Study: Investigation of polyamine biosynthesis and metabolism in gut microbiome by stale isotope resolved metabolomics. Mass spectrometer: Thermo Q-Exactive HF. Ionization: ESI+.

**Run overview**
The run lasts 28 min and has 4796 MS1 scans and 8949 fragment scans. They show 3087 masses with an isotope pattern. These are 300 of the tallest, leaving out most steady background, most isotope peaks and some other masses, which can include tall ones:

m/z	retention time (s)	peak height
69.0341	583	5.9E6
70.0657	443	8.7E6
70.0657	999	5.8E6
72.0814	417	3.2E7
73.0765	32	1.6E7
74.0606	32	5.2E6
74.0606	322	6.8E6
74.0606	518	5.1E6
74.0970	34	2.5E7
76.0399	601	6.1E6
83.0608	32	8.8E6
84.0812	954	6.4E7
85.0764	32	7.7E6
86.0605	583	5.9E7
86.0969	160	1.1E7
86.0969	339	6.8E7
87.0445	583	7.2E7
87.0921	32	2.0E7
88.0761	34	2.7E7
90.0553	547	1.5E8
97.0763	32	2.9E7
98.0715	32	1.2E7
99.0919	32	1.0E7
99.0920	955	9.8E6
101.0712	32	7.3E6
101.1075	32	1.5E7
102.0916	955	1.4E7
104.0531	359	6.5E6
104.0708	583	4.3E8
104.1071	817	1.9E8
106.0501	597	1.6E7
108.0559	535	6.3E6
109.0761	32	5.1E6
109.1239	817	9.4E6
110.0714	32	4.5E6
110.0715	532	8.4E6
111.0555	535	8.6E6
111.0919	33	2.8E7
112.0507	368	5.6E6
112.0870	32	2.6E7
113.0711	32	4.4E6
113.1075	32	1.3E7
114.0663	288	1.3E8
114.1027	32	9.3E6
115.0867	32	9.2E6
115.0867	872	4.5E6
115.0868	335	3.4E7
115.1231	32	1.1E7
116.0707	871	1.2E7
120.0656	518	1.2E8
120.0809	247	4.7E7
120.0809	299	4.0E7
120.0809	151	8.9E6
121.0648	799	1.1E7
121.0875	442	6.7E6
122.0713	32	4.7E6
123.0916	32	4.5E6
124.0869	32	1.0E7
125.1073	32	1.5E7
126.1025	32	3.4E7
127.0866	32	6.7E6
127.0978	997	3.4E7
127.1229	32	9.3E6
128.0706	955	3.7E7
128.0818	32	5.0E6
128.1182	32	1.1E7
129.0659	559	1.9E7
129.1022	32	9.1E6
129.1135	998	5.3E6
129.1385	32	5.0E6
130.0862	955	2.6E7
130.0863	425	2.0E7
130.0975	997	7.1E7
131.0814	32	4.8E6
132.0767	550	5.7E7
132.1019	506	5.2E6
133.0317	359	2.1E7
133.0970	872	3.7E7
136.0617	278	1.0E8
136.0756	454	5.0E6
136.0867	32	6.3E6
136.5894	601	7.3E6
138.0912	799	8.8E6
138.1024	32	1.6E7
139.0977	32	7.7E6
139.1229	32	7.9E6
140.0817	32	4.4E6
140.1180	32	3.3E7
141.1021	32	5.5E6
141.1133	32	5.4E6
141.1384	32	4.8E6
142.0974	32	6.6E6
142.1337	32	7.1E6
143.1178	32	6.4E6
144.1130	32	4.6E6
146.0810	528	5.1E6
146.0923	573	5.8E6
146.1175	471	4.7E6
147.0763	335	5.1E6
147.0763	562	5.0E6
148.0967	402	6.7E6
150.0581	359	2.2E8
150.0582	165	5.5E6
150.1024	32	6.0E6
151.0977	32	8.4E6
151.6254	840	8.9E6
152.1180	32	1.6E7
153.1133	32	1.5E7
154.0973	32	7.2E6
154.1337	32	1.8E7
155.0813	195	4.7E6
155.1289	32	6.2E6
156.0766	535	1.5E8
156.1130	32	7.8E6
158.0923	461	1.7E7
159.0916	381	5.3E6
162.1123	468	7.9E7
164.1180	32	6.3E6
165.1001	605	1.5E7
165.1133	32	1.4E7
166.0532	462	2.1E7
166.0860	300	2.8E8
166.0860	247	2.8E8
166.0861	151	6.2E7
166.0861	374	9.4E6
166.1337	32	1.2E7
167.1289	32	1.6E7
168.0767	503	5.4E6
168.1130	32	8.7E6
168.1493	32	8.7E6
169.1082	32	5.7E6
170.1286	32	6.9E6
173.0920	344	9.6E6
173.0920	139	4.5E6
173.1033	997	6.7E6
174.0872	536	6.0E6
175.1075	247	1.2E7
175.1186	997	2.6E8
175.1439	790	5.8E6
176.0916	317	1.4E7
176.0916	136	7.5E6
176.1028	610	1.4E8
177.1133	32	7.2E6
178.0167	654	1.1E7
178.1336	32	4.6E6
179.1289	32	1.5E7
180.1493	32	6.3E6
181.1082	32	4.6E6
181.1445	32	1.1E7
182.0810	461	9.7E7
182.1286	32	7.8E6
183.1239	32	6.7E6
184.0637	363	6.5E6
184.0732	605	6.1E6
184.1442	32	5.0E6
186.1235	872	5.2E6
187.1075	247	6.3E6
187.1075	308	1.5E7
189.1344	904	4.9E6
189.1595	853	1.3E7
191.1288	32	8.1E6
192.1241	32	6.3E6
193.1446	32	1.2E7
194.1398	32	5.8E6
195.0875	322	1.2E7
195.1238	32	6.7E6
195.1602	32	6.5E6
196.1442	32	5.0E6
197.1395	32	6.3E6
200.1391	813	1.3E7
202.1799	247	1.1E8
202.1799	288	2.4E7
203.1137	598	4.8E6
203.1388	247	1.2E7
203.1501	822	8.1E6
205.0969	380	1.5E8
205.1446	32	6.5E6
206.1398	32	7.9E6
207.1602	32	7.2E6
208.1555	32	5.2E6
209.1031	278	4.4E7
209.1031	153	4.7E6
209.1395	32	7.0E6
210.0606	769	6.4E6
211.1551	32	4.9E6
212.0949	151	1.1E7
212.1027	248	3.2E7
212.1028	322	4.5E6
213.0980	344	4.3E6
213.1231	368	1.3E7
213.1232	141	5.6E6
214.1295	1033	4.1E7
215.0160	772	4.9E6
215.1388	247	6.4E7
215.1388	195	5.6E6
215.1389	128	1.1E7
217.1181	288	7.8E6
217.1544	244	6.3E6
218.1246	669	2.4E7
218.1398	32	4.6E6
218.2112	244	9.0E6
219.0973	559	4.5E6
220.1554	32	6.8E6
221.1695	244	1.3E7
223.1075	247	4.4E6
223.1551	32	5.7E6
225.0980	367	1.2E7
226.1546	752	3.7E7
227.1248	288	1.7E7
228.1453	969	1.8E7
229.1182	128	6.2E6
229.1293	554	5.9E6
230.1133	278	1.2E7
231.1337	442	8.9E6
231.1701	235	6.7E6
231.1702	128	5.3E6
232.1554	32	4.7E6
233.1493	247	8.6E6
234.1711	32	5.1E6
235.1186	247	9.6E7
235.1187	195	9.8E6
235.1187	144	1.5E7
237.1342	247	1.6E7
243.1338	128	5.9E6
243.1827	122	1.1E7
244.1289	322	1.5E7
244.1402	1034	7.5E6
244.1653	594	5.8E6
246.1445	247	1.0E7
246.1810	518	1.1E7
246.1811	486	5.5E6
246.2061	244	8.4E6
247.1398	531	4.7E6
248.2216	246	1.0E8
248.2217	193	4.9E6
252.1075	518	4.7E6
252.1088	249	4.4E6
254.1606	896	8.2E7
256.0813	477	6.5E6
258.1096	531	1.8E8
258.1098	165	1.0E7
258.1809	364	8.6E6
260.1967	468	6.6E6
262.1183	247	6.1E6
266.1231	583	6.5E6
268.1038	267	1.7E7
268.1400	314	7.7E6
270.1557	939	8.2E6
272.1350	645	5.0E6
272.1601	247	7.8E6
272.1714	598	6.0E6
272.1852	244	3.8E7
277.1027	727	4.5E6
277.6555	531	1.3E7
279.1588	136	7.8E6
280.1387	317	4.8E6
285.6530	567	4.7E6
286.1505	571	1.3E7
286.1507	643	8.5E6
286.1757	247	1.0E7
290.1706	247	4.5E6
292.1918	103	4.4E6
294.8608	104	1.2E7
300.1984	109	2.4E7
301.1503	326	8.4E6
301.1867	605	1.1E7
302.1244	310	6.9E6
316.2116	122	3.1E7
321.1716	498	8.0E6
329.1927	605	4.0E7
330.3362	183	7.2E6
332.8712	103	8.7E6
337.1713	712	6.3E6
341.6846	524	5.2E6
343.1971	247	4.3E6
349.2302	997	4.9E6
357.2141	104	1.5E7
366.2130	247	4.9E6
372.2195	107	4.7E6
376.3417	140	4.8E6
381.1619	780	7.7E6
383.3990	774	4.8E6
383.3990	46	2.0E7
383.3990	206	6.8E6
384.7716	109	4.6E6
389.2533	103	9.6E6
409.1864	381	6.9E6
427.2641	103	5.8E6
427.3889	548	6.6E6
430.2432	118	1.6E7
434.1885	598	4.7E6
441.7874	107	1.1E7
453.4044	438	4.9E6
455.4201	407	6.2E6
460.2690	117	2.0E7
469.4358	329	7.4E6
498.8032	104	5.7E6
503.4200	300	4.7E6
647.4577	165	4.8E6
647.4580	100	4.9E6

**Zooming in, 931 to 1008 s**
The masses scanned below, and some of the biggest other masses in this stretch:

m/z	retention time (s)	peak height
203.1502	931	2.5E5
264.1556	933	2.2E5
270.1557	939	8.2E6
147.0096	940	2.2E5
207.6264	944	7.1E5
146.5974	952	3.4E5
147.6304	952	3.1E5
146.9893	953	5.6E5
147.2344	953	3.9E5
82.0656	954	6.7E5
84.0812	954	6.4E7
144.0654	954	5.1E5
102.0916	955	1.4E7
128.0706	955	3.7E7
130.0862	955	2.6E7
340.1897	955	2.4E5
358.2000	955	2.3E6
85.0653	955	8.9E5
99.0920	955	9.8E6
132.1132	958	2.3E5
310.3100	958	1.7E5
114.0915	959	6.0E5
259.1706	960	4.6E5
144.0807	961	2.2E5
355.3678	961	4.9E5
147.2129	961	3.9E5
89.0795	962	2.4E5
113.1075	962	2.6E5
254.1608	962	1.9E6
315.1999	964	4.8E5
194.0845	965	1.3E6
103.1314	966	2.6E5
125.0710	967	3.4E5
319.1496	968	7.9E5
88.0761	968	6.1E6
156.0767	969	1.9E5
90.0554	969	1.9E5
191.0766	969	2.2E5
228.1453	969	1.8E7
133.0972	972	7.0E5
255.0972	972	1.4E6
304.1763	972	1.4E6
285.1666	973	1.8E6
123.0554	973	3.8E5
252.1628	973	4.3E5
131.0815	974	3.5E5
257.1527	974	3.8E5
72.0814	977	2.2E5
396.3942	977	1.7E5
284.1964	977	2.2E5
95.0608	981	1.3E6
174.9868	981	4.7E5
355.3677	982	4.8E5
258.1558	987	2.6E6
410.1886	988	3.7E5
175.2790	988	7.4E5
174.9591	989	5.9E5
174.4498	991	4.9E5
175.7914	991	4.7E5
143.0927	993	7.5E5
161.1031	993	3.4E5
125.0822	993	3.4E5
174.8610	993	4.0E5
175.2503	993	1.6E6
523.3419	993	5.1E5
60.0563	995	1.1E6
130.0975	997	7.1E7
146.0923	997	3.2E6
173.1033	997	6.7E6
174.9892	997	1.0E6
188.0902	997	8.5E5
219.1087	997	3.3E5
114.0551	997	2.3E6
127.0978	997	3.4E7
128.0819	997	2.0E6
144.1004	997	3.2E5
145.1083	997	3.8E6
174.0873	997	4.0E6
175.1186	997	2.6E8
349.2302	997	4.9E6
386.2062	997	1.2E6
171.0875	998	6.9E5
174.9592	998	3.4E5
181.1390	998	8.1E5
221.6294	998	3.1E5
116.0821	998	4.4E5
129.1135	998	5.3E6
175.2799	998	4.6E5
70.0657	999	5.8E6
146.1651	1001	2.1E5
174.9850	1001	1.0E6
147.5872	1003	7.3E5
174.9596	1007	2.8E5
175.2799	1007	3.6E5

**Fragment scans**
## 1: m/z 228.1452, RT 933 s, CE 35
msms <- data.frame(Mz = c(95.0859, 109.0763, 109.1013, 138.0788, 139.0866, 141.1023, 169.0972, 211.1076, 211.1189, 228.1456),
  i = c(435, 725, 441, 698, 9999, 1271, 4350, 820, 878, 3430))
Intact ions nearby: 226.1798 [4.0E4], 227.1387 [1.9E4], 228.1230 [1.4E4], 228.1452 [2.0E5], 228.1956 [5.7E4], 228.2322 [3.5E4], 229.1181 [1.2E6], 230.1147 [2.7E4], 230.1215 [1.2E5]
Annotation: Best ion formula, uncertain: C9H18N5O2+. Estimated probability 0.58.
Peak formulas, by exact mass:
109.0763 C6H9N2+ loss of C3H9N3O2
139.0866 C7H11N2O+ loss of C2H7N3O
141.1023 C7H13N2O+ loss of C2H5N3O
169.0972 C8H13N2O2+ loss of CH5N3
211.1189 C9H15N4O2+ loss of NH3
228.1456 C9H18N5O2+ precursor

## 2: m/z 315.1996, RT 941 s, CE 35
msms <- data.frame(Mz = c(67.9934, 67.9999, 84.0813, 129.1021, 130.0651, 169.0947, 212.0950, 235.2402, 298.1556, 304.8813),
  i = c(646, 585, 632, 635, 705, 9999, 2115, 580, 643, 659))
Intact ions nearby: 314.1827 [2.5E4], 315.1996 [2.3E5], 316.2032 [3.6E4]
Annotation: Best ion formula, uncertain: C12H28N4NaO4+. Estimated probability 0.71.
Peak formulas, by exact mass:
84.0813 C5H10N+
129.1021 C6H13N2O+ loss of C6H15N2NaO3
130.0651 C9H8N+
169.0947 C6H14N2NaO2+ loss of C6H14N2O2

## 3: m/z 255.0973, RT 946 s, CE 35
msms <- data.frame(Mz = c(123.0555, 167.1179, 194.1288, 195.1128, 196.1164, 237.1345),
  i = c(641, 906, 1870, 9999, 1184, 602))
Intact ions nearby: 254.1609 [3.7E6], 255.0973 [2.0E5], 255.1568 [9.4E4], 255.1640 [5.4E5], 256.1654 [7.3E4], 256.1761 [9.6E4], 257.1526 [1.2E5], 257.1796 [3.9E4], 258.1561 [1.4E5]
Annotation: Likely Nicotinamide riboside, NC(=O)c1ccc[n+](C2OC(CO)C(O)C2O)c1 (C11H15N2O5, [M]+). Estimated probability 0.75. Likely class: Organooxygen compounds. This scan alone may not settle the call. The spectrum may be mixed.
Ranked candidates for C11H15N2O5 [M]+:
Nicotinamide riboside, NC(=O)c1ccc[n+](C2OC(CO)C(O)C2O)c1 (0.75)
none of these (0.25)
Peak formulas, by exact mass:
123.0555 C6H7N2O+ loss of C5H8O4
167.1179 C9H15N2O+ loss of C2O4

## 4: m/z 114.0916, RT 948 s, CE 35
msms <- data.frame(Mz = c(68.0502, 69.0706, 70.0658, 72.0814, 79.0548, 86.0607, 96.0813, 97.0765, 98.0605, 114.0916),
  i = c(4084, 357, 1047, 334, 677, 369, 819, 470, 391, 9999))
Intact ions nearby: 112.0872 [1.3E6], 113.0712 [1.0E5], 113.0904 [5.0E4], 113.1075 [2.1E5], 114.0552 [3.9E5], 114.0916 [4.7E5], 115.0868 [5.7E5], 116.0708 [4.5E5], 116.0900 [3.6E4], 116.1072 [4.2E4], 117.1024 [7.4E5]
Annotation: The ion is C6H12NO+. Estimated probability 1.00.
Ranked candidates:
Aminocaproic acid, NCCCCCC(=O)O as [M+H-H2O]+ (0.28)
Caprolactam, OC1=NCCCCC1 as [M+H]+ (0.17)
Leucine, CC(C)CC(N)C(=O)O as [M+H-H2O]+ (0.03)
none of these (0.52)
Peak formulas, by exact mass:
68.0502 C4H6N+ loss of C2H6O
69.0706 C5H9+ loss of CH3NO
70.0658 C4H8N+ loss of C2H4O
72.0814 C4H10N+ loss of C2H2O
79.0548 C6H7+ loss of H2O + NH3
86.0607 C4H8NO+ loss of C2H4
96.0813 C6H10N+ loss of H2O
98.0605 C5H8NO+ loss of CH4
114.0916 C6H12NO+ precursor

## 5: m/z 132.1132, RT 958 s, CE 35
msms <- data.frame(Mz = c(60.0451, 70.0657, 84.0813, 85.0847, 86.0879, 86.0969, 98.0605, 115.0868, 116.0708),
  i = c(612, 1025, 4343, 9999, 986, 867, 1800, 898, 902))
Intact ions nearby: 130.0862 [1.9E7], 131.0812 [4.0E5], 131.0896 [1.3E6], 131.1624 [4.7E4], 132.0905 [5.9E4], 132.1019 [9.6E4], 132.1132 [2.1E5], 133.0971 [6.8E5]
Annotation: The ion is C5H14N3O+. Some main peaks are unassigned, so the spectrum may be mixed.

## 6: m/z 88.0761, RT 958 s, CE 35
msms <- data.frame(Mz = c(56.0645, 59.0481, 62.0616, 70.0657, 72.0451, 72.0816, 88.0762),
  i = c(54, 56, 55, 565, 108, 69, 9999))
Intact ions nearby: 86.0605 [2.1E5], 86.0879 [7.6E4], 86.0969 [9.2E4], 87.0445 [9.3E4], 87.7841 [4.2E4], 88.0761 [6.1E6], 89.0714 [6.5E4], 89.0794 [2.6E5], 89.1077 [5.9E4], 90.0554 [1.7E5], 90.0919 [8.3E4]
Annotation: Likely formula C4H9NO ([M+H]+, ion C4H10NO+). Estimated probability 0.81.
Peak formulas, by exact mass:
70.0657 C4H8N+ loss of H2O
72.0451 C3H6NO+ loss of CH4
88.0762 C4H10NO+ precursor

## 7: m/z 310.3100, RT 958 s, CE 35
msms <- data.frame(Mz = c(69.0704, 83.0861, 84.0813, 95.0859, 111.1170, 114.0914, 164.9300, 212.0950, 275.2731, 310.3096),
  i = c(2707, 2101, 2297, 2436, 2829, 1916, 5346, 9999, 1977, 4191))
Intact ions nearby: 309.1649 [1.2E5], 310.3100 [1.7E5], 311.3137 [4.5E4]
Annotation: The ion is C20H40NO+. Estimated probability 0.93.
Peak formulas, by exact mass:
69.0704 C5H9+
83.0861 C6H11+
84.0813 C5H10N+
95.0859 C7H11+
111.1170 C8H15+ loss of C12H25NO
114.0914 C6H12NO+ loss of C14H28
275.2731 C20H35+ loss of H2O + NH3
310.3096 C20H40NO+ precursor

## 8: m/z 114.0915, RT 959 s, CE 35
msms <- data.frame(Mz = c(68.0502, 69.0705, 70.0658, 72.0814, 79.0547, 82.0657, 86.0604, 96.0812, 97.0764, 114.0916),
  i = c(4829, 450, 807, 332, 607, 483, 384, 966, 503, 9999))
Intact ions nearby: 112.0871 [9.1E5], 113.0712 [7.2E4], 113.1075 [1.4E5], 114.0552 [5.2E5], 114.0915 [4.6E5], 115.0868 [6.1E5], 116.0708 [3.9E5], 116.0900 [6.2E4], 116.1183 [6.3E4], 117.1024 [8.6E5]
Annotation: The ion is C6H12NO+. Estimated probability 1.00. The spectrum may be mixed.
Ranked candidates:
Aminocaproic acid, NCCCCCC(=O)O as [M+H-H2O]+ (0.28)
Caprolactam, OC1=NCCCCC1 as [M+H]+ (0.17)
Leucine, CC(C)CC(N)C(=O)O as [M+H-H2O]+ (0.03)
none of these (0.52)
Peak formulas, by exact mass:
68.0502 C4H6N+ loss of C2H6O
69.0705 C5H9+ loss of CH3NO
70.0658 C4H8N+ loss of C2H4O
72.0814 C4H10N+ loss of C2H2O
79.0547 C6H7+ loss of H2O + NH3
82.0657 C5H8N+ loss of CH4O
86.0604 C4H8NO+ loss of C2H4
96.0812 C6H10N+ loss of H2O
114.0916 C6H12NO+ precursor

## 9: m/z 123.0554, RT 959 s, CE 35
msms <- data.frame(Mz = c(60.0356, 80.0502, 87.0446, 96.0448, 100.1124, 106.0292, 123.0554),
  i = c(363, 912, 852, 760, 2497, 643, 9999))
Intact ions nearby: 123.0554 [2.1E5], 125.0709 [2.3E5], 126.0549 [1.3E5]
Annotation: The ion is C6H7N2O+.

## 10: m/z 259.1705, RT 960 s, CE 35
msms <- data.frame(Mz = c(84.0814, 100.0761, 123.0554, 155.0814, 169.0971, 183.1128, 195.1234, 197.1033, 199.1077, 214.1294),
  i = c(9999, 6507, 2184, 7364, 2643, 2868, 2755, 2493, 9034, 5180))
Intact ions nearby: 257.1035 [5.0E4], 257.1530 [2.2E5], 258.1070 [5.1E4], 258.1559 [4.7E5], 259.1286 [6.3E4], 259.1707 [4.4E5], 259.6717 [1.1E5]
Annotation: Fragments with one fitting formula: 84.0814 C5H10N+. Commonly read as 84.0814 (lysine or pipecolate immonium), though other structures fit. Formula: undetermined. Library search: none.

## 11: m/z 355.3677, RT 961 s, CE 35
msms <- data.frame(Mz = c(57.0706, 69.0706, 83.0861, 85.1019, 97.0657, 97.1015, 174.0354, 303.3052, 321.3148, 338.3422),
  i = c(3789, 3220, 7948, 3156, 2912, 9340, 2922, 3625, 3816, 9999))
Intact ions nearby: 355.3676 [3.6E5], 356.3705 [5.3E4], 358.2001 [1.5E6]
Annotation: Likely formula C22H43NO ([M+NH4]+, ion C22H47N2O+). Estimated probability 0.78.
Peak formulas, by exact mass:
57.0706 C4H9+
69.0706 C5H9+
83.0861 C6H11+
85.1019 C6H13+
97.0657 C6H9O+
97.1015 C7H13+
338.3422 C22H44NO+ loss of NH3

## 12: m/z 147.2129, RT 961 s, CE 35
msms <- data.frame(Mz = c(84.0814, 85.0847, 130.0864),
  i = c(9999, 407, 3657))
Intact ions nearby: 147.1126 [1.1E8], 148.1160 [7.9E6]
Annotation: Formula: undetermined. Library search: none. The spectrum may be mixed.

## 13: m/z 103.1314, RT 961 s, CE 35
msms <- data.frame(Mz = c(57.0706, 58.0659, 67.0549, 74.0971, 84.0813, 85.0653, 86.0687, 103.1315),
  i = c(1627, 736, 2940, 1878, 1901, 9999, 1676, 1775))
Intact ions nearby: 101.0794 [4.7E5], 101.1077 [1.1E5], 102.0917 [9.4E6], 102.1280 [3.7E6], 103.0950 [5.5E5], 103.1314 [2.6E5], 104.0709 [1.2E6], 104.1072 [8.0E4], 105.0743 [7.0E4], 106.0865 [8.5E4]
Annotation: Best ion formula, uncertain: C6H16N+. The selected precursor is its M+1 isotope peak. The spectrum may be mixed.

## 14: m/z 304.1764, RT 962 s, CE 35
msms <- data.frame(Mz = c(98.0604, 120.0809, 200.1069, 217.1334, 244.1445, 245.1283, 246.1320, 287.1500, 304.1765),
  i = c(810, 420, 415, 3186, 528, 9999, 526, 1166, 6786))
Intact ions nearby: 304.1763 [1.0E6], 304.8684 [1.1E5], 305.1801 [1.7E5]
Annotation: [M+H]+ of C15H21N5O2; probably N=C(N)NCCCC1NC(=O)C(Cc2ccccc2)NC1=O or a near isomer. Estimated probability 0.76.
Peak formulas, by exact mass:
98.0604 C5H8NO+
120.0809 C8H10N+ loss of C7H12N4O2
200.1069 C13H14NO+ loss of C2H8N4O
217.1334 C13H17N2O+ loss of C2H5N3O
244.1445 C14H18N3O+ loss of CH4N2O
245.1283 C14H17N2O2+ loss of CH5N3
287.1500 C15H19N4O2+ loss of NH3
304.1765 C15H22N5O2+ precursor

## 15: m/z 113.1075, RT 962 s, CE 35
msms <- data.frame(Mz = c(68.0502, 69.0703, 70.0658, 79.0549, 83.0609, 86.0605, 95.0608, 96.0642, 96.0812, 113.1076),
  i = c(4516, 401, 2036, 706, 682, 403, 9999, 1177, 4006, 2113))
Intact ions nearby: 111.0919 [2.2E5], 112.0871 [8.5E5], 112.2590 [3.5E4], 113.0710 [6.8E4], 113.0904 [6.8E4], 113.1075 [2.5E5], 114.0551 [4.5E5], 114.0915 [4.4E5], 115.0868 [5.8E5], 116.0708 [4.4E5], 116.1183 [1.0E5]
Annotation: Likely formula C6H12N2 ([M+H]+, ion C6H13N2+).

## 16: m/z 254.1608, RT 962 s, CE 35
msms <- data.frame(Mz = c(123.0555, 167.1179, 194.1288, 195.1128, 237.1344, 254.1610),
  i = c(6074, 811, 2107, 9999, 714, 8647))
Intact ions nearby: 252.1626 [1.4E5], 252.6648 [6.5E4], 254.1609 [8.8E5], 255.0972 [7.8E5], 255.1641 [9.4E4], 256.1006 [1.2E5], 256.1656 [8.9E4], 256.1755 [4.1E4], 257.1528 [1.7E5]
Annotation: Tentatively Verpacamide A, NC(N)=NCCCC1NC(=O)C2CCCN2C1=O or a related isomer (C11H19N5O2, [M+H]+). Estimated probability 0.56.
Peak formulas, by exact mass:
123.0555 C6H7N2O+ loss of C5H13N3O
167.1179 C9H15N2O+ loss of C2H5N3O
194.1288 C10H16N3O+ loss of CH4N2O
195.1128 C10H15N2O2+ loss of CH5N3
237.1344 C11H17N4O2+ loss of NH3
254.1610 C11H20N5O2+ precursor

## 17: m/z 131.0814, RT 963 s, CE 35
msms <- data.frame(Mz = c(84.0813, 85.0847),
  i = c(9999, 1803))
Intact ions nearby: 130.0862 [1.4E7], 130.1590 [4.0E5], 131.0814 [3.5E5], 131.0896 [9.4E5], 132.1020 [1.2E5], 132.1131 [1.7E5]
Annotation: Likely formula C5H10N2O2 ([M+H]+, ion C5H11N2O2+). The spectrum may be mixed.

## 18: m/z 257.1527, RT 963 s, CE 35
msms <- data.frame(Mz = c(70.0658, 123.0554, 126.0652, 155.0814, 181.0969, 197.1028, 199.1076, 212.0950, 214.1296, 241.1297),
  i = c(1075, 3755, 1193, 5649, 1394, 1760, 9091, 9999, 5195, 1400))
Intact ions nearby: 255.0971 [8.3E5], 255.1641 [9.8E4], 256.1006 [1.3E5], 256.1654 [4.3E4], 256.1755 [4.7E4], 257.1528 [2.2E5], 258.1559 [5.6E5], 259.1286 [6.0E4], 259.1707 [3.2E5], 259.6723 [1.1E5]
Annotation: Mass differences fit C2H7N to 212.0950. Fragments with one fitting formula: 70.0658 C4H8N+. Formula: undetermined. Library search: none.

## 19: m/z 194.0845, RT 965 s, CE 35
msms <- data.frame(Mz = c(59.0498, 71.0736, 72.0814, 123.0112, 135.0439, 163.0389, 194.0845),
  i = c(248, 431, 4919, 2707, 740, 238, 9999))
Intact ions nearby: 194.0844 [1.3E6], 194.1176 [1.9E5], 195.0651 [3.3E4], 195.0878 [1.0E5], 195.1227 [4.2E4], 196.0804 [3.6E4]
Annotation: Tentatively 3-[2-hydroxypropyl(methyl)amino]propane-1-sulfonic acid, CC(O)CN(C)CCCS(=O)(=O)O or a related isomer (C7H17NO4S, [M+H-H2O]+). Estimated probability 0.50.
Ranked candidates for C7H17NO4S [M+H-H2O]+:
3-[2-hydroxypropyl(methyl)amino]propane-1-sulfonic acid, CC(O)CN(C)CCCS(=O)(=O)O (0.27)
C[N+](C)(CCO)CCCS(=O)(=O)[O-] (0.03)
none of these (0.70)
Peak formulas, by exact mass:
59.0498 C3H7O+ loss of C4H9NO2S
72.0814 C4H10N+ loss of C3H6O3S
123.0112 C3H7O3S+ loss of C4H9N
194.0845 C7H16NO3S+ precursor

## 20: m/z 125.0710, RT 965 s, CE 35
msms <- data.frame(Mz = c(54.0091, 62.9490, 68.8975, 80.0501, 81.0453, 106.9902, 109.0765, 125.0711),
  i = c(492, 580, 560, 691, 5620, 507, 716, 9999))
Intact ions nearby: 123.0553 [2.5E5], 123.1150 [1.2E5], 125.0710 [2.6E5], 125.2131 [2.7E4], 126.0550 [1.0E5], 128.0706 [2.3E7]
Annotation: Likely formula C6H8N2O ([M+H]+, ion C6H9N2O+). Estimated probability 0.87.
Peak formulas, by exact mass:
80.0501 C5H6N+ loss of CH3NO
81.0453 C4H5N2+ loss of C2H4O
125.0711 C6H9N2O+ precursor

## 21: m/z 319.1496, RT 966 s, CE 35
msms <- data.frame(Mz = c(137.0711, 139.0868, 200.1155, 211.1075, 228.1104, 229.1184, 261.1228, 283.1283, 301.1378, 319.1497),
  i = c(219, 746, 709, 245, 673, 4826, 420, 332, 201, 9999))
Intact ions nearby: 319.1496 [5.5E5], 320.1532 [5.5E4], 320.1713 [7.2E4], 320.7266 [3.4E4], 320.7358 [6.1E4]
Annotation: Best ion formula, uncertain: C13H23N2O7+. Estimated probability 0.58.
Ranked candidates for C13H22N2O7 [M+H]+:
COC1=C(NCC(O)O)CC(O)(CO)CC1=NC(C)C(=O)O (in silico) (0.07)
COC1=C(NC(O)C(C)O)CC(O)(CO)CC1=NCC(=O)O (0.04)
none of these (0.89)
Peak formulas, by exact mass:
137.0711 C7H9N2O+ loss of C6H14O6
139.0868 C7H11N2O+ loss of C6H12O6
211.1075 C10H15N2O3+ loss of C3H8O4
228.1104 C10H16N2O4+•
229.1184 C10H17N2O4+ loss of C3H6O3
319.1497 C13H23N2O7+ precursor

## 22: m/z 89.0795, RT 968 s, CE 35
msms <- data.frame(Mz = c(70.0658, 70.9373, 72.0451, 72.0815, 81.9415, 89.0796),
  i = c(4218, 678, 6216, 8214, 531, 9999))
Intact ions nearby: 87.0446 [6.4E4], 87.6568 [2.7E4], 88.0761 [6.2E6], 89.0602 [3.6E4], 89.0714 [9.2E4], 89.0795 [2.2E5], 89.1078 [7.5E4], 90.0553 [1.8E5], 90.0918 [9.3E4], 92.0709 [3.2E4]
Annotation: Formula: undetermined. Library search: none.

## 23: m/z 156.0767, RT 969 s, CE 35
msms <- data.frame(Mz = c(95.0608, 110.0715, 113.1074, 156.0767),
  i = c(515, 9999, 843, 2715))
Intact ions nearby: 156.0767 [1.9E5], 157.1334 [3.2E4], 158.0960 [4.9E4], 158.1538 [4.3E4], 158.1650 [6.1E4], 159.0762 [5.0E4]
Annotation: Tentatively histidine, NC(Cc1c[nH]cn1)C(=O)O or a related isomer (C6H9N3O2, [M+H]+). Estimated probability 0.64. Likely class: Carboxylic acids and derivatives.
Ranked candidates for C6H9N3O2 [M+H]+:
histidine, NC(Cc1c[nH]cn1)C(=O)O (0.46)
none of these (0.54)
Peak formulas, by exact mass:
95.0608 C5H7N2+ loss of CH3NO2
110.0715 C5H8N3+ loss of CH2O2
156.0767 C6H10N3O2+ precursor

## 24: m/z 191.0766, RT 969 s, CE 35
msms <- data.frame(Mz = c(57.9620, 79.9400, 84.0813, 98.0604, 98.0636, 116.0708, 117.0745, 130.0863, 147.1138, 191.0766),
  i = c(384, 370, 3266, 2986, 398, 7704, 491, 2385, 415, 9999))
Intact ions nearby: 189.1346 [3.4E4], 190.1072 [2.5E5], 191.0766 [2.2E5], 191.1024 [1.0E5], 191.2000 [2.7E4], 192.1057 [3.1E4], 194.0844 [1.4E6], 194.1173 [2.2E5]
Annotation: Formula: undetermined. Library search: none.

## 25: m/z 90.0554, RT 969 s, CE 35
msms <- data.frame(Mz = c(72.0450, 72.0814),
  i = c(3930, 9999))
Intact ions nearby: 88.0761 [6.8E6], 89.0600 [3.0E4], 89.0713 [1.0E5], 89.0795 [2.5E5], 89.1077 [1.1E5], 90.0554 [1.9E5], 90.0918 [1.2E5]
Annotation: The ion is C3H8NO2+.

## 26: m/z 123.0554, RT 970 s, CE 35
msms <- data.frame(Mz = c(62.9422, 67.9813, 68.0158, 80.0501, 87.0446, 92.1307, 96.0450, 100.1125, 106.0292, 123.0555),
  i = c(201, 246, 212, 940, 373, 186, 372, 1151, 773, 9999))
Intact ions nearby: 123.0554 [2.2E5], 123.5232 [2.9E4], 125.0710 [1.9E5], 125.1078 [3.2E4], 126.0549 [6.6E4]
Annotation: The ion is C6H7N2O+.

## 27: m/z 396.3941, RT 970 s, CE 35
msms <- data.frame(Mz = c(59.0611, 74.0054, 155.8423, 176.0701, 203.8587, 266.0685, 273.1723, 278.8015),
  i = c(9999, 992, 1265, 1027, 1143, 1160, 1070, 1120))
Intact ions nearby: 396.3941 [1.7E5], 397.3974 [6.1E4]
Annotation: Best ion formula, uncertain: C24H50N3O+. Another ion of the same compound would help confirm this. Estimated probability 0.85.
Peak formulas, by exact mass:
59.0611 C2H7N2+

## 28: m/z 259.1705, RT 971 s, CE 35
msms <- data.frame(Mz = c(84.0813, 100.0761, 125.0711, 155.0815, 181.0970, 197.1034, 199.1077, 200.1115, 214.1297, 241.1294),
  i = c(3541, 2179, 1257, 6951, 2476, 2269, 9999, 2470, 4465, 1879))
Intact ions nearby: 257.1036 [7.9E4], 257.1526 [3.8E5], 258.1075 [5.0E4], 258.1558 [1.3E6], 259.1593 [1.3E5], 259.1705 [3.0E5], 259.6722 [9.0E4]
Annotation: Fragments with one fitting formula: 84.0813 C5H10N+. Commonly read as 84.0813 (lysine or pipecolate immonium), though other structures fit. Formula: undetermined. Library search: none.

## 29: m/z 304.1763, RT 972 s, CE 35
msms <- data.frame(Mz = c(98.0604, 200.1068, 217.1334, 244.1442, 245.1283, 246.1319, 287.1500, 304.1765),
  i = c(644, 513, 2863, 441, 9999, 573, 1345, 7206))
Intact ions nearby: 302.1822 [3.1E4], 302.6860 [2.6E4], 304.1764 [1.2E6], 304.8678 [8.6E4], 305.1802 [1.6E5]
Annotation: [M+H]+ of C15H21N5O2; probably N=C(N)NCCCC1NC(=O)C(Cc2ccccc2)NC1=O or a near isomer. Estimated probability 0.76. Likely class: Carboxylic acids and derivatives.
Peak formulas, by exact mass:
98.0604 C5H8NO+
200.1068 C13H14NO+ loss of C2H8N4O
217.1334 C13H17N2O+ loss of C2H5N3O
244.1442 C14H18N3O+ loss of CH4N2O
245.1283 C14H17N2O2+ loss of CH5N3
287.1500 C15H19N4O2+ loss of NH3
304.1765 C15H22N5O2+ precursor

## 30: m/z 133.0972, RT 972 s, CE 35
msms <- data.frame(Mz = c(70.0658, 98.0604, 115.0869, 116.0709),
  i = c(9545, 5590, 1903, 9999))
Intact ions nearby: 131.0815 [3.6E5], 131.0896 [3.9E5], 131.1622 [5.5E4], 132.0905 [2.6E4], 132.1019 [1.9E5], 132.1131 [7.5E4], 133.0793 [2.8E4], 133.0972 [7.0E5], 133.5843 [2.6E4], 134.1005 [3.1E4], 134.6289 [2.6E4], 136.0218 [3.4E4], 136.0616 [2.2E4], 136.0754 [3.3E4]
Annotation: Likely formula C5H12N2O2 ([M+H]+, ion C5H13N2O2+). Estimated probability 0.74.
Ranked candidates for C5H12N2O2 [M+H]+:
Ornithine, NCCCC(N)C(=O)O (0.17)
2,4-diaminopentanoic acid, CC(N)CC(N)C(=O)O (0.04)
none of these (0.79)
Peak formulas, by exact mass:
70.0658 C4H8N+ loss of CH5NO2
98.0604 C5H8NO+ loss of H2O + NH3
115.0869 C5H11N2O+ loss of H2O
116.0709 C5H10NO2+ loss of NH3

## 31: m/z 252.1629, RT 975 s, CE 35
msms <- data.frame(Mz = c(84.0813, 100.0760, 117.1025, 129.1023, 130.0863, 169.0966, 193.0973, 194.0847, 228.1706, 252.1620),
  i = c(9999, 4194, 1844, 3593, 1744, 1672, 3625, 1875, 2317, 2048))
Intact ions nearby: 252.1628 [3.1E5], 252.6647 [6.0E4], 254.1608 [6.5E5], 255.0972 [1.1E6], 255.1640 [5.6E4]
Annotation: Formula: undetermined. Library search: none.

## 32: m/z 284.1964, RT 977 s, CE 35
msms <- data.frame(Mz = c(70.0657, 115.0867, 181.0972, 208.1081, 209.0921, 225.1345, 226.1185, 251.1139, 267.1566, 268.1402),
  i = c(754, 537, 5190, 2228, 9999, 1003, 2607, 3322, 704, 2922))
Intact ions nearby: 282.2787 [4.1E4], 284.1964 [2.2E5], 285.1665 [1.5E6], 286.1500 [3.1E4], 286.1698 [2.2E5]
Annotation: Fragments with one fitting formula: 115.0867 C5H11N2O+, 70.0657 C4H8N+. Formula: undetermined. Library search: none.

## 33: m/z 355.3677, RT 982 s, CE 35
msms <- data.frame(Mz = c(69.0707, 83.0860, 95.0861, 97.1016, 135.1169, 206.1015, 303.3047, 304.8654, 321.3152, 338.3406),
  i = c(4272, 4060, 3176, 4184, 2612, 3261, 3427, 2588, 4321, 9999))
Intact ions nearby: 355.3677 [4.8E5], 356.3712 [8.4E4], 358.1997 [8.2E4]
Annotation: Best ion formula, uncertain: C22H47N2O+.

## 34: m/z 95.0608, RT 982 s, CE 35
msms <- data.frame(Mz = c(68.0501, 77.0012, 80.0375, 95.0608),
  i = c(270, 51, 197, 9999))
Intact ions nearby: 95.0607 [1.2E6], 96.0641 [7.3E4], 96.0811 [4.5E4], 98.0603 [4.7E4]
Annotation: Tentatively 2-methylpyrazine, Cc1cnccn1 (C5H6N2, [M+H]+). Estimated probability 0.54.
Ranked candidates for C5H6N2 [M+H]+:
2-methylpyrazine, Cc1cnccn1 (0.54)
none of these (0.46)
Peak formulas, by exact mass:
68.0501 C4H6N+ loss of HCN
80.0375 C4H4N2+•
95.0608 C5H7N2+ precursor

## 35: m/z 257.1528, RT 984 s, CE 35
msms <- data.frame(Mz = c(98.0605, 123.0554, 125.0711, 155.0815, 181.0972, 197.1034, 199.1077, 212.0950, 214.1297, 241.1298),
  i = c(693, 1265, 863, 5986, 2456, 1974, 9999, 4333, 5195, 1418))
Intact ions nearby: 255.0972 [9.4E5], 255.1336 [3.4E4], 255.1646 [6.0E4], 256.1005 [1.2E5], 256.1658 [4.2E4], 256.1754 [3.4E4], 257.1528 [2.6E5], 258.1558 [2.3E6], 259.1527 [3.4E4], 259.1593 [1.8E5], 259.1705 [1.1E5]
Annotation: Mass differences fit C2H7N to 212.0950. Formula: undetermined. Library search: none.

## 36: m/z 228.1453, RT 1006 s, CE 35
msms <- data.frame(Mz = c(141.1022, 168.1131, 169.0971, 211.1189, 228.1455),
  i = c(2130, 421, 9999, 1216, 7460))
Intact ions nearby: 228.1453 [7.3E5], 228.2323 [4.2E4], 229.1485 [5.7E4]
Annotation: Likely formula C9H17N5O2 ([M+H]+, ion C9H18N5O2+). Estimated probability 0.99. Likely class: Carboxylic acids and derivatives.
Ranked candidates for C9H17N5O2 [M+H]+:
CC1NC(=O)C(CCCNC(=N)N)NC1=O (in silico) (0.15)
CCN1C(=O)NC(=O)C1CCCN=C(N)N (0.03)
none of these (0.82)
Peak formulas, by exact mass:
141.1022 C7H13N2O+ loss of C2H5N3O
168.1131 C8H14N3O+ loss of CH4N2O
169.0971 C8H13N2O2+ loss of CH5N3
211.1189 C9H15N4O2+ loss of NH3
228.1455 C9H18N5O2+ precursor

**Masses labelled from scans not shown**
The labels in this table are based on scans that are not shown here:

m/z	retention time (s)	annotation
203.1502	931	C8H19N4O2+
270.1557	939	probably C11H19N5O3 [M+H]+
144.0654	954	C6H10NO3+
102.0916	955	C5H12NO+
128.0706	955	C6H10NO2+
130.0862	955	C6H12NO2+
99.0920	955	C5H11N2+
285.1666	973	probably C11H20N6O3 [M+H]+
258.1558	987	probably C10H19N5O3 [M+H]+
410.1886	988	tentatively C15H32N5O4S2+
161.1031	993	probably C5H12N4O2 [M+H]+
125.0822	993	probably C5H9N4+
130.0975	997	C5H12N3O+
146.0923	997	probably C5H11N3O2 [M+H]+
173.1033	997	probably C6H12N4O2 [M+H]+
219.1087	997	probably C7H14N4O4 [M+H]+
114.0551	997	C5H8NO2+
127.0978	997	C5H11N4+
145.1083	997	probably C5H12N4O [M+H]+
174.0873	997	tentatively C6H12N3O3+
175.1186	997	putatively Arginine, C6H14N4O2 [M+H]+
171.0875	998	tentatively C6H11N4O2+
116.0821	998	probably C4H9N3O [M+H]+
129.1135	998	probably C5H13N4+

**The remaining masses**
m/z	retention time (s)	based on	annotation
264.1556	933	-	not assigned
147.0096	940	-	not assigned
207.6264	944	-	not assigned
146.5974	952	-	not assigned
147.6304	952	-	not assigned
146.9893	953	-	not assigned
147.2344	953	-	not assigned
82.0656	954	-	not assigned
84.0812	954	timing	probably [M+H-H2O]+ of the molecule that gives 102.0916 (C5H11NO)
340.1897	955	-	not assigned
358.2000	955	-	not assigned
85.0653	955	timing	probably [M+H-NH3]+ of the molecule that gives 102.0916 (C5H11NO)
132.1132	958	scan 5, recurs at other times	probably C5H14N3O+ (the spectrum may be mixed) (perhaps background, or a peak's tail)
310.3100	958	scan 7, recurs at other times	C20H40NO+ (perhaps background, or a peak's tail)
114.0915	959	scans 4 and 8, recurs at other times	C6H12NO+ (perhaps background, or a peak's tail)
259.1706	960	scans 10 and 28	not assigned
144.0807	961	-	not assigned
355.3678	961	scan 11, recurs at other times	probably C22H43NO [M+NH4]+ (perhaps background, or a peak's tail)
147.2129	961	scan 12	not assigned
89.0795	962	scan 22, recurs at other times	not assigned (perhaps background, or a peak's tail)
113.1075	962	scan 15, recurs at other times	probably C6H12N2 [M+H]+ (perhaps background, or a peak's tail)
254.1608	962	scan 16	tentatively Verpacamide A or an isomer, C11H19N5O2 [M+H]+
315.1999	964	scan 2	tentatively C12H28N4NaO4+
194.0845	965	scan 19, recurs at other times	tentatively 3-[2-hydroxypropyl(methyl)amino]propane-1-sulfonic acid or an isomer, C7H17NO4S [M+H-H2O]+, usually a lab contaminant (perhaps background, or a peak's tail)
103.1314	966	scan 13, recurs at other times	perhaps an isotope peak of C6H16N+ (perhaps background, or a peak's tail)
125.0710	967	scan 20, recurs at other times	probably C6H8N2O [M+H]+ (perhaps background, or a peak's tail)
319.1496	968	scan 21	tentatively C13H23N2O7+
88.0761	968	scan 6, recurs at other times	probably C4H9NO [M+H]+ (perhaps background, or a peak's tail)
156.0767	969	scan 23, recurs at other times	tentatively histidine or an isomer, C6H9N3O2 [M+H]+ (perhaps background, or a peak's tail)
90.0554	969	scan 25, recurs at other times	probably C3H8NO2+ (perhaps background, or a peak's tail)
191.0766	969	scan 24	not assigned
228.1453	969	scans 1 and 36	probably C9H17N5O2 [M+H]+
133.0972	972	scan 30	probably C5H12N2O2 [M+H]+
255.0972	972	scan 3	likely Nicotinamide riboside, C11H15N2O5 [M]+ (the spectrum may be mixed)
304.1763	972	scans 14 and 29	likely N=C(N)NCCCC1NC(=O)C(Cc2ccccc2)NC1=O or an isomer, C15H21N5O2 [M+H]+
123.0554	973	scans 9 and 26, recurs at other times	probably C6H7N2O+ (perhaps background, or a peak's tail)
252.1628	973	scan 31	not assigned
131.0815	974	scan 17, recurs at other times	probably C5H10N2O2 [M+H]+ (the spectrum may be mixed) (perhaps background, or a peak's tail)
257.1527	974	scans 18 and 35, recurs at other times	not assigned (perhaps background, or a peak's tail)
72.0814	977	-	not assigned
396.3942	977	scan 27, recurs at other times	tentatively C24H50N3O+ (perhaps background, or a peak's tail)
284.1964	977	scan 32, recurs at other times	not assigned (perhaps background, or a peak's tail)
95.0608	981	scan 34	tentatively 2-methylpyrazine, C5H6N2 [M+H]+
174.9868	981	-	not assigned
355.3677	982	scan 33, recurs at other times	tentatively C22H47N2O+ (perhaps background, or a peak's tail)
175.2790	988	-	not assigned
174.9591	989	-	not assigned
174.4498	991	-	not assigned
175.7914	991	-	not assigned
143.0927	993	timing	probably [M+H-H2O]+ of the molecule that gives 161.1031 (C5H12N4O2)
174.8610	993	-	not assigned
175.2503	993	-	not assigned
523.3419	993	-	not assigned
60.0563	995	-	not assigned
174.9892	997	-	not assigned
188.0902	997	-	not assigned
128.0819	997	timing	probably [M+H-NH3]+ of the molecule that gives 145.1083 (C5H12N4O)
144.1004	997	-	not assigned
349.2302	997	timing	probably [2M+H]+ of the molecule that gives 175.1186 (putatively Arginine)
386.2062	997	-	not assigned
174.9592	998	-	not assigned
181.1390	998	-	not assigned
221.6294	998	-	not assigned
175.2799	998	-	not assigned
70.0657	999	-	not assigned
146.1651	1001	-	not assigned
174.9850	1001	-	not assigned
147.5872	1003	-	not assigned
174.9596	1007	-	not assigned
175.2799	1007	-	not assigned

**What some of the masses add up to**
- At 955 s, 3 masses probably come from one molecule, C5H11NO: 102.0916 [M+H]+, 84.0812 [M+H-H2O]+ and 85.0653 [M+H-NH3]+.
- At 993 s, 2 masses probably come from one molecule, C5H12N4O2: 161.1031 [M+H]+ and 143.0927 [M+H-H2O]+.
- At 997 s, 2 masses probably come from one molecule, putatively Arginine (C6H14N4O2): 175.1186 [M+H]+ and 349.2302 [2M+H]+.
- At 997 s, 2 masses probably come from one molecule, C5H12N4O: 145.1083 [M+H]+ and 128.0819 [M+H-NH3]+.